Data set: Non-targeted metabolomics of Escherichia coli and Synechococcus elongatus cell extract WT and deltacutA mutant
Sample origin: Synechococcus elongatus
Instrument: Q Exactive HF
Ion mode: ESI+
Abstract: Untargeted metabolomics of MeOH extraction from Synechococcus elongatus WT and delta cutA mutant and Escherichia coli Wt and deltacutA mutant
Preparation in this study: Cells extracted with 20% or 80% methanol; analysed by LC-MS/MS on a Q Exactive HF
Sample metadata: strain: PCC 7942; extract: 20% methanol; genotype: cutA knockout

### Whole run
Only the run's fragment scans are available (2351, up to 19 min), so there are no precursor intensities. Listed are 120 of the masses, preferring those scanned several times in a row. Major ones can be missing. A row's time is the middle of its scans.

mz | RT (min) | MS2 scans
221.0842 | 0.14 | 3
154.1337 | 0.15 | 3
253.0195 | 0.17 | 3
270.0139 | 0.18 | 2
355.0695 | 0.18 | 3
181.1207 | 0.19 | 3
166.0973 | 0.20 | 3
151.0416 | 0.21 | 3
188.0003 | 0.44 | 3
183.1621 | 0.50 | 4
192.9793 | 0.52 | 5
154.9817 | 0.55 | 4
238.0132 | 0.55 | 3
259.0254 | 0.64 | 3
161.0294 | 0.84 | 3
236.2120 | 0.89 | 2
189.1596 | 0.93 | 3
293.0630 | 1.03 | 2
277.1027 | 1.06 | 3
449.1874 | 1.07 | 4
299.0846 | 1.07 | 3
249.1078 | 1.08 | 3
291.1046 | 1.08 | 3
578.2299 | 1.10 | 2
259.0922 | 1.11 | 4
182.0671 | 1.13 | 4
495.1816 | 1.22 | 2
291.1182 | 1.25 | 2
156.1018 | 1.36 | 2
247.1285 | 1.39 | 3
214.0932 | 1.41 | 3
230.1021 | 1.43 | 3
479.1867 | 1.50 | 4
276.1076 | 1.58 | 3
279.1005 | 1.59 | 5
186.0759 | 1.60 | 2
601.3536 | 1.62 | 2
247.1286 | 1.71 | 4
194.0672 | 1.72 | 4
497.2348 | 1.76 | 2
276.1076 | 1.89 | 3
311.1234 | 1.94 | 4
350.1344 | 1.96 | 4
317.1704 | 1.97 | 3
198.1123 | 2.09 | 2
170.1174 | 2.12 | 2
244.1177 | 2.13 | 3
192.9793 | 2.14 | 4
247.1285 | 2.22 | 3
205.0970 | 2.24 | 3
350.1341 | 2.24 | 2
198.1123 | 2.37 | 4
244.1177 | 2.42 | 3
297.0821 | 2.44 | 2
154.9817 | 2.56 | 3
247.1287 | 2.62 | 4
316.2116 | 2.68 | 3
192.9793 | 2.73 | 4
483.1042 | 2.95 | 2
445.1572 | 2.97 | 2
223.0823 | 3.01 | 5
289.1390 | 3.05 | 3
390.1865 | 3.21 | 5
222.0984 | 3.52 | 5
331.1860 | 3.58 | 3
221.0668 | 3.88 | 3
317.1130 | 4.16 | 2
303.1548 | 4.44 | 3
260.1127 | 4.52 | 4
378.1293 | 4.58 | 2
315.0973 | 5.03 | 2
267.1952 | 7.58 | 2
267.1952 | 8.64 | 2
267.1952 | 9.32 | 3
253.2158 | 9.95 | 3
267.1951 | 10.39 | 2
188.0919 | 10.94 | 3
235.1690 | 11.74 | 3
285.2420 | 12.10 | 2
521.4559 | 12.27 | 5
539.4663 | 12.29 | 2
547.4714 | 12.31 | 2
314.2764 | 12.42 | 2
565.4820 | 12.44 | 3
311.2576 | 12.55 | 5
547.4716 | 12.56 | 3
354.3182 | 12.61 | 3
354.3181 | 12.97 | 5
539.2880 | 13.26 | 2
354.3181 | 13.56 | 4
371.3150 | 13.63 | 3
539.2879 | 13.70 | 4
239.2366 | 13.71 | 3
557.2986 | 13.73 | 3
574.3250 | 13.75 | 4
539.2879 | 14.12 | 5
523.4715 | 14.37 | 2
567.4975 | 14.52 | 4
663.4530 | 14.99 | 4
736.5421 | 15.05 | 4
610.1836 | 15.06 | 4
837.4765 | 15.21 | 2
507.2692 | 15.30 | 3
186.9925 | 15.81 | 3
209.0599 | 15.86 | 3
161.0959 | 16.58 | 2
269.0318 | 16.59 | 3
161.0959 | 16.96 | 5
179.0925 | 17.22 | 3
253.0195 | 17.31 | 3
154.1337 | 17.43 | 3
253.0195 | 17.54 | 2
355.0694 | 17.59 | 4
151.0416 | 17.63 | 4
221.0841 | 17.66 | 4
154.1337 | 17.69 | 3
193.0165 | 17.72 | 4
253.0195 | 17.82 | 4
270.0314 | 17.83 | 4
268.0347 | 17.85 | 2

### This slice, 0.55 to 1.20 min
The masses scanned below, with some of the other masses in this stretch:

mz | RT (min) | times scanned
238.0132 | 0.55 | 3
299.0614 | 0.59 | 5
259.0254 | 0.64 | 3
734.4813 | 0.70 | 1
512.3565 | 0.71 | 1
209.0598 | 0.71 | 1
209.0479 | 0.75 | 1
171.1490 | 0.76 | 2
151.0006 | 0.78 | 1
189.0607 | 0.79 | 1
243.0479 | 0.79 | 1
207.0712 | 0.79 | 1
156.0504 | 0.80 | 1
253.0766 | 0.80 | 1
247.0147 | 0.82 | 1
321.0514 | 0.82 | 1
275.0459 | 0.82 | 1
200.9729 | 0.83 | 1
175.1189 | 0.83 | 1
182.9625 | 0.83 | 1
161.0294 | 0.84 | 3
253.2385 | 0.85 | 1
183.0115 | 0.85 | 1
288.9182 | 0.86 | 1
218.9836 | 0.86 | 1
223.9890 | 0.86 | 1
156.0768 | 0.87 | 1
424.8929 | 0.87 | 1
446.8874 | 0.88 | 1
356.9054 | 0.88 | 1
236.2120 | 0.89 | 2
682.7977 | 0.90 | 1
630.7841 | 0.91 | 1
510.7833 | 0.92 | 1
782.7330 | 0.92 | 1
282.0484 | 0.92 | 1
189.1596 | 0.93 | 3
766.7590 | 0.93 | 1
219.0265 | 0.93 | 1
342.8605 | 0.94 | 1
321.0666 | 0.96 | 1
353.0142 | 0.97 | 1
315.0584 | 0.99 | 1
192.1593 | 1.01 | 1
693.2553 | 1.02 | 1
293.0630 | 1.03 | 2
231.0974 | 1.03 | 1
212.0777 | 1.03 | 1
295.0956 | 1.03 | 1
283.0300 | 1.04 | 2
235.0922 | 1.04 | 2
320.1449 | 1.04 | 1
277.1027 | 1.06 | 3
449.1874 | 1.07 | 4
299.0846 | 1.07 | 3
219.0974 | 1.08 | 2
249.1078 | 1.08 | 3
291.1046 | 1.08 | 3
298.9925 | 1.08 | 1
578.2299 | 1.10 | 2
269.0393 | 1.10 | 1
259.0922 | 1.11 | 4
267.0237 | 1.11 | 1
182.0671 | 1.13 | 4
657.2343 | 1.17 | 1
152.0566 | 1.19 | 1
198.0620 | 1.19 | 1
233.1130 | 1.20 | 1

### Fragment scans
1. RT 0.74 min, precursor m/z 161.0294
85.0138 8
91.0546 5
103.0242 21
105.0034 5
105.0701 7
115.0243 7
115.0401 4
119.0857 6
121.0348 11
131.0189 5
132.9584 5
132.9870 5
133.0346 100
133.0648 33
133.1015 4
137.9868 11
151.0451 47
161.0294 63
Likely magnesium adduct ion: MgC4H9O5+. A better scan would help confirm this.

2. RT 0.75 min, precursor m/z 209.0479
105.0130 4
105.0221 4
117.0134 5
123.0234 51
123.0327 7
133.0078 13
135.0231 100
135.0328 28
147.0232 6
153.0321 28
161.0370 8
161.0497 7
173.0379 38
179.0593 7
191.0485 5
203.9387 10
Likely calcium adduct ion: CaC9H13O3+.

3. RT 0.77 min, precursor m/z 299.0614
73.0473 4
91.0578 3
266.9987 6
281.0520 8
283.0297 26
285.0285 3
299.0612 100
Reads as metal adduct ion.

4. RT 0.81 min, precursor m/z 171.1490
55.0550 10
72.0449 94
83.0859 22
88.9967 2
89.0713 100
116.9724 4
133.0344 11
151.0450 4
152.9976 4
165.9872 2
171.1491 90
C9H19N2O+; most likely C9H18N2O as [M+H]+. No structure assigned.
Peaks: m/z 171.1491 C9H19N2O+ precursor; m/z 89.0713 C3H9N2O+ (C6H10 lost); m/z 83.0859 C6H11+ (C3H8N2O lost); m/z 72.0449 C3H6NO+ (C6H13N lost); m/z 55.0550 C4H7+
Structure candidates for C9H18N2O [M+H]+, most likely first: 3-Cyclohexyl-1,1-dimethylurea, CN(C)C(=O)NC1CCCCC1: 28%; none of these: 72%

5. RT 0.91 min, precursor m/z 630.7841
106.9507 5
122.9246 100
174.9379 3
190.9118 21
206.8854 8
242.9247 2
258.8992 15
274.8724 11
Reads as inorganic or metal-containing ion.

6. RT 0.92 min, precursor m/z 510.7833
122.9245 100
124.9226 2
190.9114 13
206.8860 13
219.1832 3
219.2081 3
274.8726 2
Reads as inorganic or metal-containing ion.

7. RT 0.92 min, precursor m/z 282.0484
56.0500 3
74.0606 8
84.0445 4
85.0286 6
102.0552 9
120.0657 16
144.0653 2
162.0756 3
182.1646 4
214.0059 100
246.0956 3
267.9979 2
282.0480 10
Low-mass fragments fit 120.0657 C4H10NO3+, 102.0552 C4H8NO2+, 85.0286 C4H5O2+. Formula: undetermined. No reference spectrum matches.

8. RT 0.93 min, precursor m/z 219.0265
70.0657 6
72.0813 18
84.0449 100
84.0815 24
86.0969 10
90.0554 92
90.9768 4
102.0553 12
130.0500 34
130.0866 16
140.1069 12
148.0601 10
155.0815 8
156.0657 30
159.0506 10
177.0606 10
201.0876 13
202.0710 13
Low-mass fragments fit 130.0500 C5H8NO3+, 102.0553 C4H8NO2+, 90.0554 C3H8NO2+, 84.0449 C4H6NO+, 70.0657 C4H8N+. Often a marker: 84.0449 (glutamate or glutamine fragment); isomers are possible. Formula: undetermined. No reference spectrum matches.

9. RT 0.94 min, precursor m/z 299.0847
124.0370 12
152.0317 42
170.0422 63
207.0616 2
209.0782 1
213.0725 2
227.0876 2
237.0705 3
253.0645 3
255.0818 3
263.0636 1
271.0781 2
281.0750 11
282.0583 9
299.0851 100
Tentatively .gamma.-Glutamyl-L-glutamic Acid, NC(CCC(=O)NC(CCC(=O)O)C(=O)O)C(=O)O (C10H16N2O7, [M+Na]+). Likely class: Carboxylic acids and derivatives.
Peaks: m/z 299.0851 C10H16N2NaO7+ precursor; m/z 282.0583 C10H13NNaO7+ (NH3 lost); m/z 281.0750 C10H14N2NaO6+ (H2O lost); m/z 170.0422 C5H9NNaO4+; m/z 152.0317 C5H7NNaO3+; m/z 124.0370 C4H7NNaO2+
Structure candidates for C10H16N2O7 [M+Na]+, most likely first: .gamma.-Glutamyl-L-glutamic Acid, NC(CCC(=O)NC(CCC(=O)O)C(=O)O)C(=O)O: 67%; Glu-glu, NC(CCC(=O)O)C(=O)NC(CCC(=O)O)C(=O)O: 23%; none of these: 10%

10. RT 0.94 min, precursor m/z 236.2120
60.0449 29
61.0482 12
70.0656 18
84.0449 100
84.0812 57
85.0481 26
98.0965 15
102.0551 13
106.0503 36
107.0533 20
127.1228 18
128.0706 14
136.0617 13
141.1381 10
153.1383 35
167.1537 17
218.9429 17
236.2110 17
Ion formula C14H26N3+; adduct and structure open. A better scan would help confirm this. Much of the strong signal is not assigned to this ion.

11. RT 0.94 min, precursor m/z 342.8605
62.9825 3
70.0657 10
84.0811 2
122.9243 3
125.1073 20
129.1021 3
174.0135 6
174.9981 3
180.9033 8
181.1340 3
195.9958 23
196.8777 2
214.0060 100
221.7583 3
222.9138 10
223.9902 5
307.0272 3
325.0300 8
Reads as inorganic or metal-containing ion. A better scan would help confirm this.

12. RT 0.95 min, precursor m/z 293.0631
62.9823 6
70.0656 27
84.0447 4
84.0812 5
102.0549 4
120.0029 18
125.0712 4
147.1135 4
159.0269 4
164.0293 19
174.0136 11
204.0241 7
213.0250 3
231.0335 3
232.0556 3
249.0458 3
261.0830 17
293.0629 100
Low-mass fragments fit 125.0712 C6H9N2O+, 102.0549 C4H8NO2+, 84.0812 C5H10N+, 84.0447 C4H6NO+, 70.0656 C4H8N+. Often a marker: 84.0812 (lysine or pipecolate immonium), 70.0656 (proline immonium); isomers are possible. Formula: undetermined. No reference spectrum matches.

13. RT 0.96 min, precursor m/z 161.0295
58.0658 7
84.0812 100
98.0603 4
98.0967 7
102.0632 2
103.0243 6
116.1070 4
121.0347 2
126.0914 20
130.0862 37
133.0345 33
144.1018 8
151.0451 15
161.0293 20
Likely magnesium adduct ion: MgC4H9O5+. A better scan would help confirm this.

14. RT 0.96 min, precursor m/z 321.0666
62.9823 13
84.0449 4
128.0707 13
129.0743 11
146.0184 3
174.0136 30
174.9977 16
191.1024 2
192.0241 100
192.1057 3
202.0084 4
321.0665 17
Mass differences fit C5H7NO3 to 192.0241. Low-mass fragments fit 128.0707 C6H10NO2+. Ranked ion formulas (unconfirmed): C12H18ClN2O4S+ 0.25. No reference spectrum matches.

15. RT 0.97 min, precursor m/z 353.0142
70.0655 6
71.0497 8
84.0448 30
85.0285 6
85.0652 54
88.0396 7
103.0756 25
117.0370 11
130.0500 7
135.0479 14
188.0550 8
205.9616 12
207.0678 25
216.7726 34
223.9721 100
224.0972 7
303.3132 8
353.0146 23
Mass differences fit C5H7NO3 to 223.9721. Low-mass fragments fit 130.0500 C5H8NO3+, 103.0756 C5H11O2+, 88.0396 C3H6NO2+, 85.0652 C5H9O+, 85.0285 C4H5O2+, 84.0448 C4H6NO+, 70.0655 C4H8N+. Often a marker: 84.0448 (glutamate or glutamine fragment); isomers are possible. Formula: undetermined. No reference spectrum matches.

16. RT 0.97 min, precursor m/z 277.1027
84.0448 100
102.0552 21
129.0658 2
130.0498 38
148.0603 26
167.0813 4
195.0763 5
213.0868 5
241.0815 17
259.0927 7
Appears at about the same time as scan 9, and together they fit one molecule, C10H16N2O7, as [M+Na]+ there and [M+H]+ here. [M+H]+ of C10H16N2O7, probably .gamma.-Glutamyl-L-glutamic Acid, NC(CCC(=O)NC(CCC(=O)O)C(=O)O)C(=O)O. Likely class: Carboxylic acids and derivatives.
Peaks: m/z 259.0927 C10H15N2O6+ (H2O lost); m/z 241.0815 C10H13N2O5+ (2 H2O lost); m/z 213.0868 C9H13N2O4+ (CH2O2 + H2O lost); m/z 195.0763 C9H11N2O3+; m/z 148.0603 C5H10NO4+; m/z 130.0498 C5H8NO3+; m/z 102.0552 C4H8NO2+; m/z 84.0448 C4H6NO+
Structure candidates for C10H16N2O7 [M+H]+, most likely first: .gamma.-Glutamyl-L-glutamic Acid, NC(CCC(=O)NC(CCC(=O)O)C(=O)O)C(=O)O: 80%; Glu-glu, NC(CCC(=O)O)C(=O)NC(CCC(=O)O)C(=O)O: 5%; none of these: 15%

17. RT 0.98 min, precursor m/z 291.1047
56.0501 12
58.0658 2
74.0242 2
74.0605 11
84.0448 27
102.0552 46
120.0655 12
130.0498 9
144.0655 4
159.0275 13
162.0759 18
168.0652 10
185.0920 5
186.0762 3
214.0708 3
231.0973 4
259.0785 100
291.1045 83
Mass differences fit CH4O to 259.0785. Low-mass fragments fit 168.0652 C8H10NO3+, 162.0759 C6H12NO4+, 130.0498 C5H8NO3+, 120.0655 C4H10NO3+, 102.0552 C4H8NO2+, 84.0448 C4H6NO+, 74.0605 C3H8NO+. Often a marker: 84.0448 (glutamate or glutamine fragment); isomers are possible. Formula: undetermined. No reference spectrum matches.

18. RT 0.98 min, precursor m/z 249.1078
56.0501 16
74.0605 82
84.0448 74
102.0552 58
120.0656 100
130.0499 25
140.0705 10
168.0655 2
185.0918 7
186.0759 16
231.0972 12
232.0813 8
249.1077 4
[M+H]+ of C9H16N2O6, probably gamma-glutamylthreonine, CC(O)C(NC(=O)CCC(N)C(=O)O)C(=O)O. Likely class: Carboxylic acids and derivatives.
Peaks: m/z 249.1077 C9H17N2O6+ precursor; m/z 232.0813 C9H14NO6+ (NH3 lost); m/z 231.0972 C9H15N2O5+ (H2O lost); m/z 186.0759 C8H12NO4+ (CH5NO2 lost); m/z 185.0918 C8H13N2O3+ (CH2O2 + H2O lost); m/z 140.0705 C7H10NO2+; m/z 130.0499 C5H8NO3+; m/z 120.0656 C4H10NO3+; m/z 102.0552 C4H8NO2+; m/z 84.0448 C4H6NO+; m/z 74.0605 C3H8NO+; m/z 56.0501 C3H6N+
Structure candidates for C9H16N2O6 [M+H]+, most likely first: gamma-glutamylthreonine, CC(O)C(NC(=O)CCC(N)C(=O)O)C(=O)O: 77%; none of these: 23%

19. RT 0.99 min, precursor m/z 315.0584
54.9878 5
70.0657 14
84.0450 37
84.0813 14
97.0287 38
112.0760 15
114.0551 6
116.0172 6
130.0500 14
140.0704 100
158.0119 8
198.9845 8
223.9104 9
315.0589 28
Comes out with scan 16, and together they fit one molecule, C10H16N2O7, as [M+H]+ there and [M+K]+ here. [M+K]+ of C10H16N2O7, probably .gamma.-Glutamyl-L-glutamic Acid, NC(CCC(=O)NC(CCC(=O)O)C(=O)O)C(=O)O. Another ion of the same compound would help confirm this.
Peaks: m/z 315.0589 C10H16KN2O7+ precursor; m/z 140.0704 C7H10NO2+; m/z 130.0500 C5H8NO3+; m/z 114.0551 C5H8NO2+; m/z 112.0760 C6H10NO+; m/z 97.0287 C5H5O2+; m/z 84.0813 C5H10N+; m/z 84.0450 C4H6NO+; m/z 70.0657 C4H8N+

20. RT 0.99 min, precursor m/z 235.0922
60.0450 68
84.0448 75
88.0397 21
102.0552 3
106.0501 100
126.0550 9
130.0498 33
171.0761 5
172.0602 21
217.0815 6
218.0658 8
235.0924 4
[M+H]+ of C8H14N2O6, probably NC(CCC(=O)NC(CO)C(=O)O)C(=O)O.
Peaks: m/z 235.0924 C8H15N2O6+ precursor; m/z 218.0658 C8H12NO6+ (NH3 lost); m/z 217.0815 C8H13N2O5+ (H2O lost); m/z 172.0602 C7H10NO4+ (CH5NO2 lost); m/z 171.0761 C7H11N2O3+ (CH2O2 + H2O lost); m/z 130.0498 C5H8NO3+; m/z 126.0550 C6H8NO2+; m/z 106.0501 C3H8NO3+; m/z 88.0397 C3H6NO2+; m/z 84.0448 C4H6NO+; m/z 60.0450 C2H6NO+
Structure candidates for C8H14N2O6 [M+H]+, most likely first: NC(CCC(=O)NC(CO)C(=O)O)C(=O)O: 77%; none of these: 23%

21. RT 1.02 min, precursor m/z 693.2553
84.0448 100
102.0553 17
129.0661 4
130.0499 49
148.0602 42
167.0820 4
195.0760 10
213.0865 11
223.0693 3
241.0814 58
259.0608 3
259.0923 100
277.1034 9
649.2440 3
Low-mass fragments fit 148.0602 C5H10NO4+, 130.0499 C5H8NO3+, 102.0553 C4H8NO2+, 84.0448 C4H6NO+. Often a marker: 84.0448 (glutamate or glutamine fragment); isomers are possible. Formula: undetermined. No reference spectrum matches.

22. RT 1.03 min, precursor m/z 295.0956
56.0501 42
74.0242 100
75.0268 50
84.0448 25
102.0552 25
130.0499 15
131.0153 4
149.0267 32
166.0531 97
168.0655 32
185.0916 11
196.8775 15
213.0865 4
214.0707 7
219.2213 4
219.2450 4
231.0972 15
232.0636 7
Tentatively gamma-Glutamyl-methionine sulfoxide, C[S+]([O-])CCC(NC(=O)CCC(N)C(=O)O)C(=O)O (C10H18N2O6S, [M+H]+).
Peaks: m/z 232.0636 C9H14NO4S+ (CH5NO2 lost); m/z 231.0972 C9H15N2O5+ (CH4OS lost); m/z 214.0707 C9H12NO5+; m/z 213.0865 C9H13N2O4+; m/z 185.0916 C8H13N2O3+; m/z 168.0655 C8H10NO3+; m/z 166.0531 C5H12NO3S+; m/z 149.0267 C5H9O3S+; m/z 131.0153 C5H7O2S+; m/z 130.0499 C5H8NO3+; m/z 102.0552 C4H8NO2+; m/z 84.0448 C4H6NO+; m/z 74.0242 C2H4NO2+; m/z 56.0501 C3H6N+
Structure candidates for C10H18N2O6S [M+H]+, most likely first: gamma-Glutamyl-methionine sulfoxide, C[S+]([O-])CCC(NC(=O)CCC(N)C(=O)O)C(=O)O: 55%; C[S+]([O-])CCC(NC(=O)C(N)CCC(=O)O)C(=O)O: 4%; none of these: 41%

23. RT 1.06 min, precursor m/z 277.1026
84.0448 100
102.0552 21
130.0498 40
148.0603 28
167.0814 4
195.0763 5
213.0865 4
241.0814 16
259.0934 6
Comes out with scan 9, and together they fit one molecule, C10H16N2O7, as [M+Na]+ there and [M+H]+ here. Going by this scan only: [M+H]+ of C10H16N2O7; a weak lead is Glu-glu, NC(CCC(=O)O)C(=O)NC(CCC(=O)O)C(=O)O or something close to it. Likely class: Carboxylic acids and derivatives.
Peaks: m/z 259.0934 C10H15N2O6+ (H2O lost); m/z 241.0814 C10H13N2O5+ (2 H2O lost); m/z 213.0865 C9H13N2O4+ (CH2O2 + H2O lost); m/z 195.0763 C9H11N2O3+; m/z 148.0603 C5H10NO4+; m/z 130.0498 C5H8NO3+; m/z 102.0552 C4H8NO2+; m/z 84.0448 C4H6NO+

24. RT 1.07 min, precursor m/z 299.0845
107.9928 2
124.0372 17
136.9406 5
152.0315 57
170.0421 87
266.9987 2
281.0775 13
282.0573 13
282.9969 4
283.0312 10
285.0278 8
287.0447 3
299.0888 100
Appears at about the same time as scan 16, and together they fit one molecule, C10H16N2O7, as [M+H]+ there and [M+Na]+ here. Without that clue: Mass differences fit C5H7NO3 to 170.0421. Ranked ion formulas (unconfirmed): C10H16N2NaO7+ 0.73. The first would be C10H16N2O7 as [M+Na]+. If C10H16N2NaO7+: peaks explained: 170.0421 C5H9NNaO4+, 152.0315 C5H7NNaO3+, 124.0372 C4H7NNaO2+. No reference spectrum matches.

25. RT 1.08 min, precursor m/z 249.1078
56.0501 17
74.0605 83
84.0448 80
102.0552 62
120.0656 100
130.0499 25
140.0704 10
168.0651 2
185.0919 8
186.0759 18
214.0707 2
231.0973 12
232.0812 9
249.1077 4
[M+H]+ of C9H16N2O6, probably gamma-glutamylthreonine, CC(O)C(NC(=O)CCC(N)C(=O)O)C(=O)O. Likely class: Carboxylic acids and derivatives.
Peaks: m/z 249.1077 C9H17N2O6+ precursor; m/z 232.0812 C9H14NO6+ (NH3 lost); m/z 231.0973 C9H15N2O5+ (H2O lost); m/z 186.0759 C8H12NO4+ (CH5NO2 lost); m/z 185.0919 C8H13N2O3+ (CH2O2 + H2O lost); m/z 140.0704 C7H10NO2+; m/z 130.0499 C5H8NO3+; m/z 120.0656 C4H10NO3+; m/z 102.0552 C4H8NO2+; m/z 84.0448 C4H6NO+; m/z 74.0605 C3H8NO+; m/z 56.0501 C3H6N+
Structure candidates for C9H16N2O6 [M+H]+, most likely first: gamma-glutamylthreonine, CC(O)C(NC(=O)CCC(N)C(=O)O)C(=O)O: 77%; none of these: 23%

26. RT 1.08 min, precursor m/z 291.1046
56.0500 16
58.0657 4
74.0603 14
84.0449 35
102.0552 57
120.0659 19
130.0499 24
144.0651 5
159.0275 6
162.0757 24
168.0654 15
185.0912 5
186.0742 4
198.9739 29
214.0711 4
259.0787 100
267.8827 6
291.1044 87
Mass differences fit CH4O to 259.0787. Low-mass fragments fit 168.0654 C8H10NO3+, 130.0499 C5H8NO3+, 102.0552 C4H8NO2+, 84.0449 C4H6NO+, 74.0603 C3H8NO+. Often a marker: 84.0449 (glutamate or glutamine fragment); isomers are possible. Formula: undetermined. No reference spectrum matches.

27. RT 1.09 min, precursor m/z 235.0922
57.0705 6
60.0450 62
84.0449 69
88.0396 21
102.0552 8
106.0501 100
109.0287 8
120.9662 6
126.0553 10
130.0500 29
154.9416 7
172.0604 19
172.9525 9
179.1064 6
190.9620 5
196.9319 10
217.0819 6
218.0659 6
[M+H]+ of C8H14N2O6; a weak lead is H-glu-ser-oh, NC(CCC(=O)O)C(=O)NC(CO)C(=O)O or something close to it. Likely class: Carboxylic acids and derivatives.
Peaks: m/z 218.0659 C8H12NO6+ (NH3 lost); m/z 217.0819 C8H13N2O5+ (H2O lost); m/z 172.0604 C7H10NO4+ (CH5NO2 lost); m/z 130.0500 C5H8NO3+; m/z 126.0553 C6H8NO2+; m/z 109.0287 C6H5O2+; m/z 106.0501 C3H8NO3+; m/z 102.0552 C4H8NO2+; m/z 88.0396 C3H6NO2+; m/z 84.0449 C4H6NO+; m/z 60.0450 C2H6NO+; m/z 57.0705 C4H9+

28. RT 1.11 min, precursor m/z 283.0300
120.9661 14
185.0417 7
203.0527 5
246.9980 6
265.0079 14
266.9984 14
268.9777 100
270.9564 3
Reads as inorganic or metal-containing ion.

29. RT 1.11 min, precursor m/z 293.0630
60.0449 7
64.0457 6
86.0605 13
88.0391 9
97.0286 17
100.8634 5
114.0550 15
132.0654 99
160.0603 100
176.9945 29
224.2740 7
Low-mass fragments fit 160.0603 C6H10NO4+, 132.0654 C5H10NO3+, 114.0550 C5H8NO2+, 97.0286 C5H5O2+, 88.0391 C3H6NO2+, 86.0605 C4H8NO+. Formula: undetermined. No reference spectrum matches.

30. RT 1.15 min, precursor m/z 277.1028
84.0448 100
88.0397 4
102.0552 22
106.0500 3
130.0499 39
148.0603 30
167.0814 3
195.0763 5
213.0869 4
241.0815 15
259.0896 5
This mass peaks at the same time as that of scan 9, and the two masses fit one molecule, C10H16N2O7, as [M+Na]+ there and [M+H]+ here. Without that clue: [M+H]+ of C10H16N2O7; a weak lead is Glu-glu, NC(CCC(=O)O)C(=O)NC(CCC(=O)O)C(=O)O or something close to it. Likely class: Carboxylic acids and derivatives.
Peaks: m/z 241.0815 C10H13N2O5+ (2 H2O lost); m/z 195.0763 C9H11N2O3+; m/z 148.0603 C5H10NO4+; m/z 130.0499 C5H8NO3+; m/z 102.0552 C4H8NO2+; m/z 88.0397 C3H6NO2+; m/z 84.0448 C4H6NO+

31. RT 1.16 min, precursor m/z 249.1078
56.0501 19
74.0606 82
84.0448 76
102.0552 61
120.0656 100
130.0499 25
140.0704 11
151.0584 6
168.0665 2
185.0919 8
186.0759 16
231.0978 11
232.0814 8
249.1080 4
[M+H]+ of C9H16N2O6, probably gamma-glutamylthreonine, CC(O)C(NC(=O)CCC(N)C(=O)O)C(=O)O. Likely class: Carboxylic acids and derivatives.
Peaks: m/z 249.1080 C9H17N2O6+ precursor; m/z 232.0814 C9H14NO6+ (NH3 lost); m/z 231.0978 C9H15N2O5+ (H2O lost); m/z 186.0759 C8H12NO4+ (CH5NO2 lost); m/z 185.0919 C8H13N2O3+ (CH2O2 + H2O lost); m/z 140.0704 C7H10NO2+; m/z 130.0499 C5H8NO3+; m/z 120.0656 C4H10NO3+; m/z 102.0552 C4H8NO2+; m/z 84.0448 C4H6NO+; m/z 74.0606 C3H8NO+; m/z 56.0501 C3H6N+
Structure candidates for C9H16N2O6 [M+H]+, most likely first: gamma-glutamylthreonine, CC(O)C(NC(=O)CCC(N)C(=O)O)C(=O)O: 77%; none of these: 23%

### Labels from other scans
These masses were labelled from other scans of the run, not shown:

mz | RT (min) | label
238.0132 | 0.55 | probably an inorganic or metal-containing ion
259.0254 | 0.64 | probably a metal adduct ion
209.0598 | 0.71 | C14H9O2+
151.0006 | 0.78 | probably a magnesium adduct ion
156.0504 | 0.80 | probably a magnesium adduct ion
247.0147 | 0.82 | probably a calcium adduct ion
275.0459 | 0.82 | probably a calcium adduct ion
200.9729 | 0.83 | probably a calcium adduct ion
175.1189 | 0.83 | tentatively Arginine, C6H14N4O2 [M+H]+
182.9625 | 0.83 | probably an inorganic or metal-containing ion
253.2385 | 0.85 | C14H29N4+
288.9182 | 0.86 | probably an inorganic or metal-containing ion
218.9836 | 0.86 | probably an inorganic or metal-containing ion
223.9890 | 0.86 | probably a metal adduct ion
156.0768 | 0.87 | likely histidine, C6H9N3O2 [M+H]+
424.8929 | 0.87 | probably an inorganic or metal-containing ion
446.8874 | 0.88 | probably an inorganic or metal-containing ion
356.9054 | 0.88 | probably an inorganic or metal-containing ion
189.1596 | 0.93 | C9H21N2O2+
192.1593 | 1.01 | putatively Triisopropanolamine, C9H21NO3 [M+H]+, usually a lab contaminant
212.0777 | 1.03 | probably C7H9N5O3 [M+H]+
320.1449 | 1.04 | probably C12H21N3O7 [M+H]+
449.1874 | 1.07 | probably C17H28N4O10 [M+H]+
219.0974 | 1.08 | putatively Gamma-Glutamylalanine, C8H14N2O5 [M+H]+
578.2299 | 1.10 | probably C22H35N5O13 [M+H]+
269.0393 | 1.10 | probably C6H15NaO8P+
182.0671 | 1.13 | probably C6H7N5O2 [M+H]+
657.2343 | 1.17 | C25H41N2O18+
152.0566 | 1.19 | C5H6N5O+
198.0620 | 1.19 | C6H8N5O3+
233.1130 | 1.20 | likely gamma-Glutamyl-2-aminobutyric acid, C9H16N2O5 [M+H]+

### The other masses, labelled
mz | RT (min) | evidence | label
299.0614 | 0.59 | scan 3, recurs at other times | probably a metal adduct ion (perhaps background, or a peak's tail)
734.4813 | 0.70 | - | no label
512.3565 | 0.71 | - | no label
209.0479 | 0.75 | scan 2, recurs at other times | probably a calcium adduct ion (perhaps background, or a peak's tail)
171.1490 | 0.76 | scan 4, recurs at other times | probably C9H18N2O [M+H]+ (perhaps background, or a peak's tail)
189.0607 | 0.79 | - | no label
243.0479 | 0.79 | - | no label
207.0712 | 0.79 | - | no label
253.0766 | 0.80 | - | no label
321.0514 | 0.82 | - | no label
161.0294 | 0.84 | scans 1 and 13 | probably a magnesium adduct ion
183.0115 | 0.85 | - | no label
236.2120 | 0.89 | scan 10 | probably C14H26N3+ (the spectrum may be mixed)
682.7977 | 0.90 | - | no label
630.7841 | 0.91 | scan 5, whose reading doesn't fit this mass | no label
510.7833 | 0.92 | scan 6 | probably an inorganic or metal-containing ion
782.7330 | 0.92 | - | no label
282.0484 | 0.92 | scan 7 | no label
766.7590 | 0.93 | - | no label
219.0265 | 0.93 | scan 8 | no label
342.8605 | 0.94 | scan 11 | probably an inorganic or metal-containing ion
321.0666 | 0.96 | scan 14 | no label
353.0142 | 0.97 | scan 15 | no label
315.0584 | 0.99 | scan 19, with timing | probably [M+K]+ of the molecule that gives 277.1027 (likely .gamma.-Glutamyl-L-glutamic Acid)
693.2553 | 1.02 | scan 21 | no label
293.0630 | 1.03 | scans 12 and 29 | no label
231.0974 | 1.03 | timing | probably [M+H-H2O]+ of the molecule that gives 249.1078 (likely gamma-glutamylthreonine)
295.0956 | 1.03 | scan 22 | tentatively gamma-Glutamyl-methionine sulfoxide, C10H18N2O6S [M+H]+
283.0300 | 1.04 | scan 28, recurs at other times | probably an inorganic or metal-containing ion (perhaps background, or a peak's tail)
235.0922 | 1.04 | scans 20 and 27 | likely NC(CCC(=O)NC(CO)C(=O)O)C(=O)O, C8H14N2O6 [M+H]+
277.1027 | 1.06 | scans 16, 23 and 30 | likely .gamma.-Glutamyl-L-glutamic Acid, C10H16N2O7 [M+H]+
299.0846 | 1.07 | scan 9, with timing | probably [M+Na]+ of the molecule that gives 277.1027 (likely .gamma.-Glutamyl-L-glutamic Acid)
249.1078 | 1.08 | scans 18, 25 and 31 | likely gamma-glutamylthreonine, C9H16N2O6 [M+H]+
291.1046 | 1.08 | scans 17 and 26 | no label
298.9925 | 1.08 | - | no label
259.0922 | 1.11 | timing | probably [M+H-H2O]+ of the molecule that gives 277.1027 (likely .gamma.-Glutamyl-L-glutamic Acid)
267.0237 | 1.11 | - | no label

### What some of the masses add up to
- At 1.06 min, 4 masses probably come from one molecule, likely .gamma.-Glutamyl-L-glutamic Acid (C10H16N2O7): 277.1027 [M+H]+, 299.0846 [M+Na]+, 315.0584 [M+K]+ and 259.0922 [M+H-H2O]+.
- At 1.08 min, 2 masses probably come from one molecule, likely gamma-glutamylthreonine (C9H16N2O6): 249.1078 [M+H]+ and 231.0974 [M+H-H2O]+.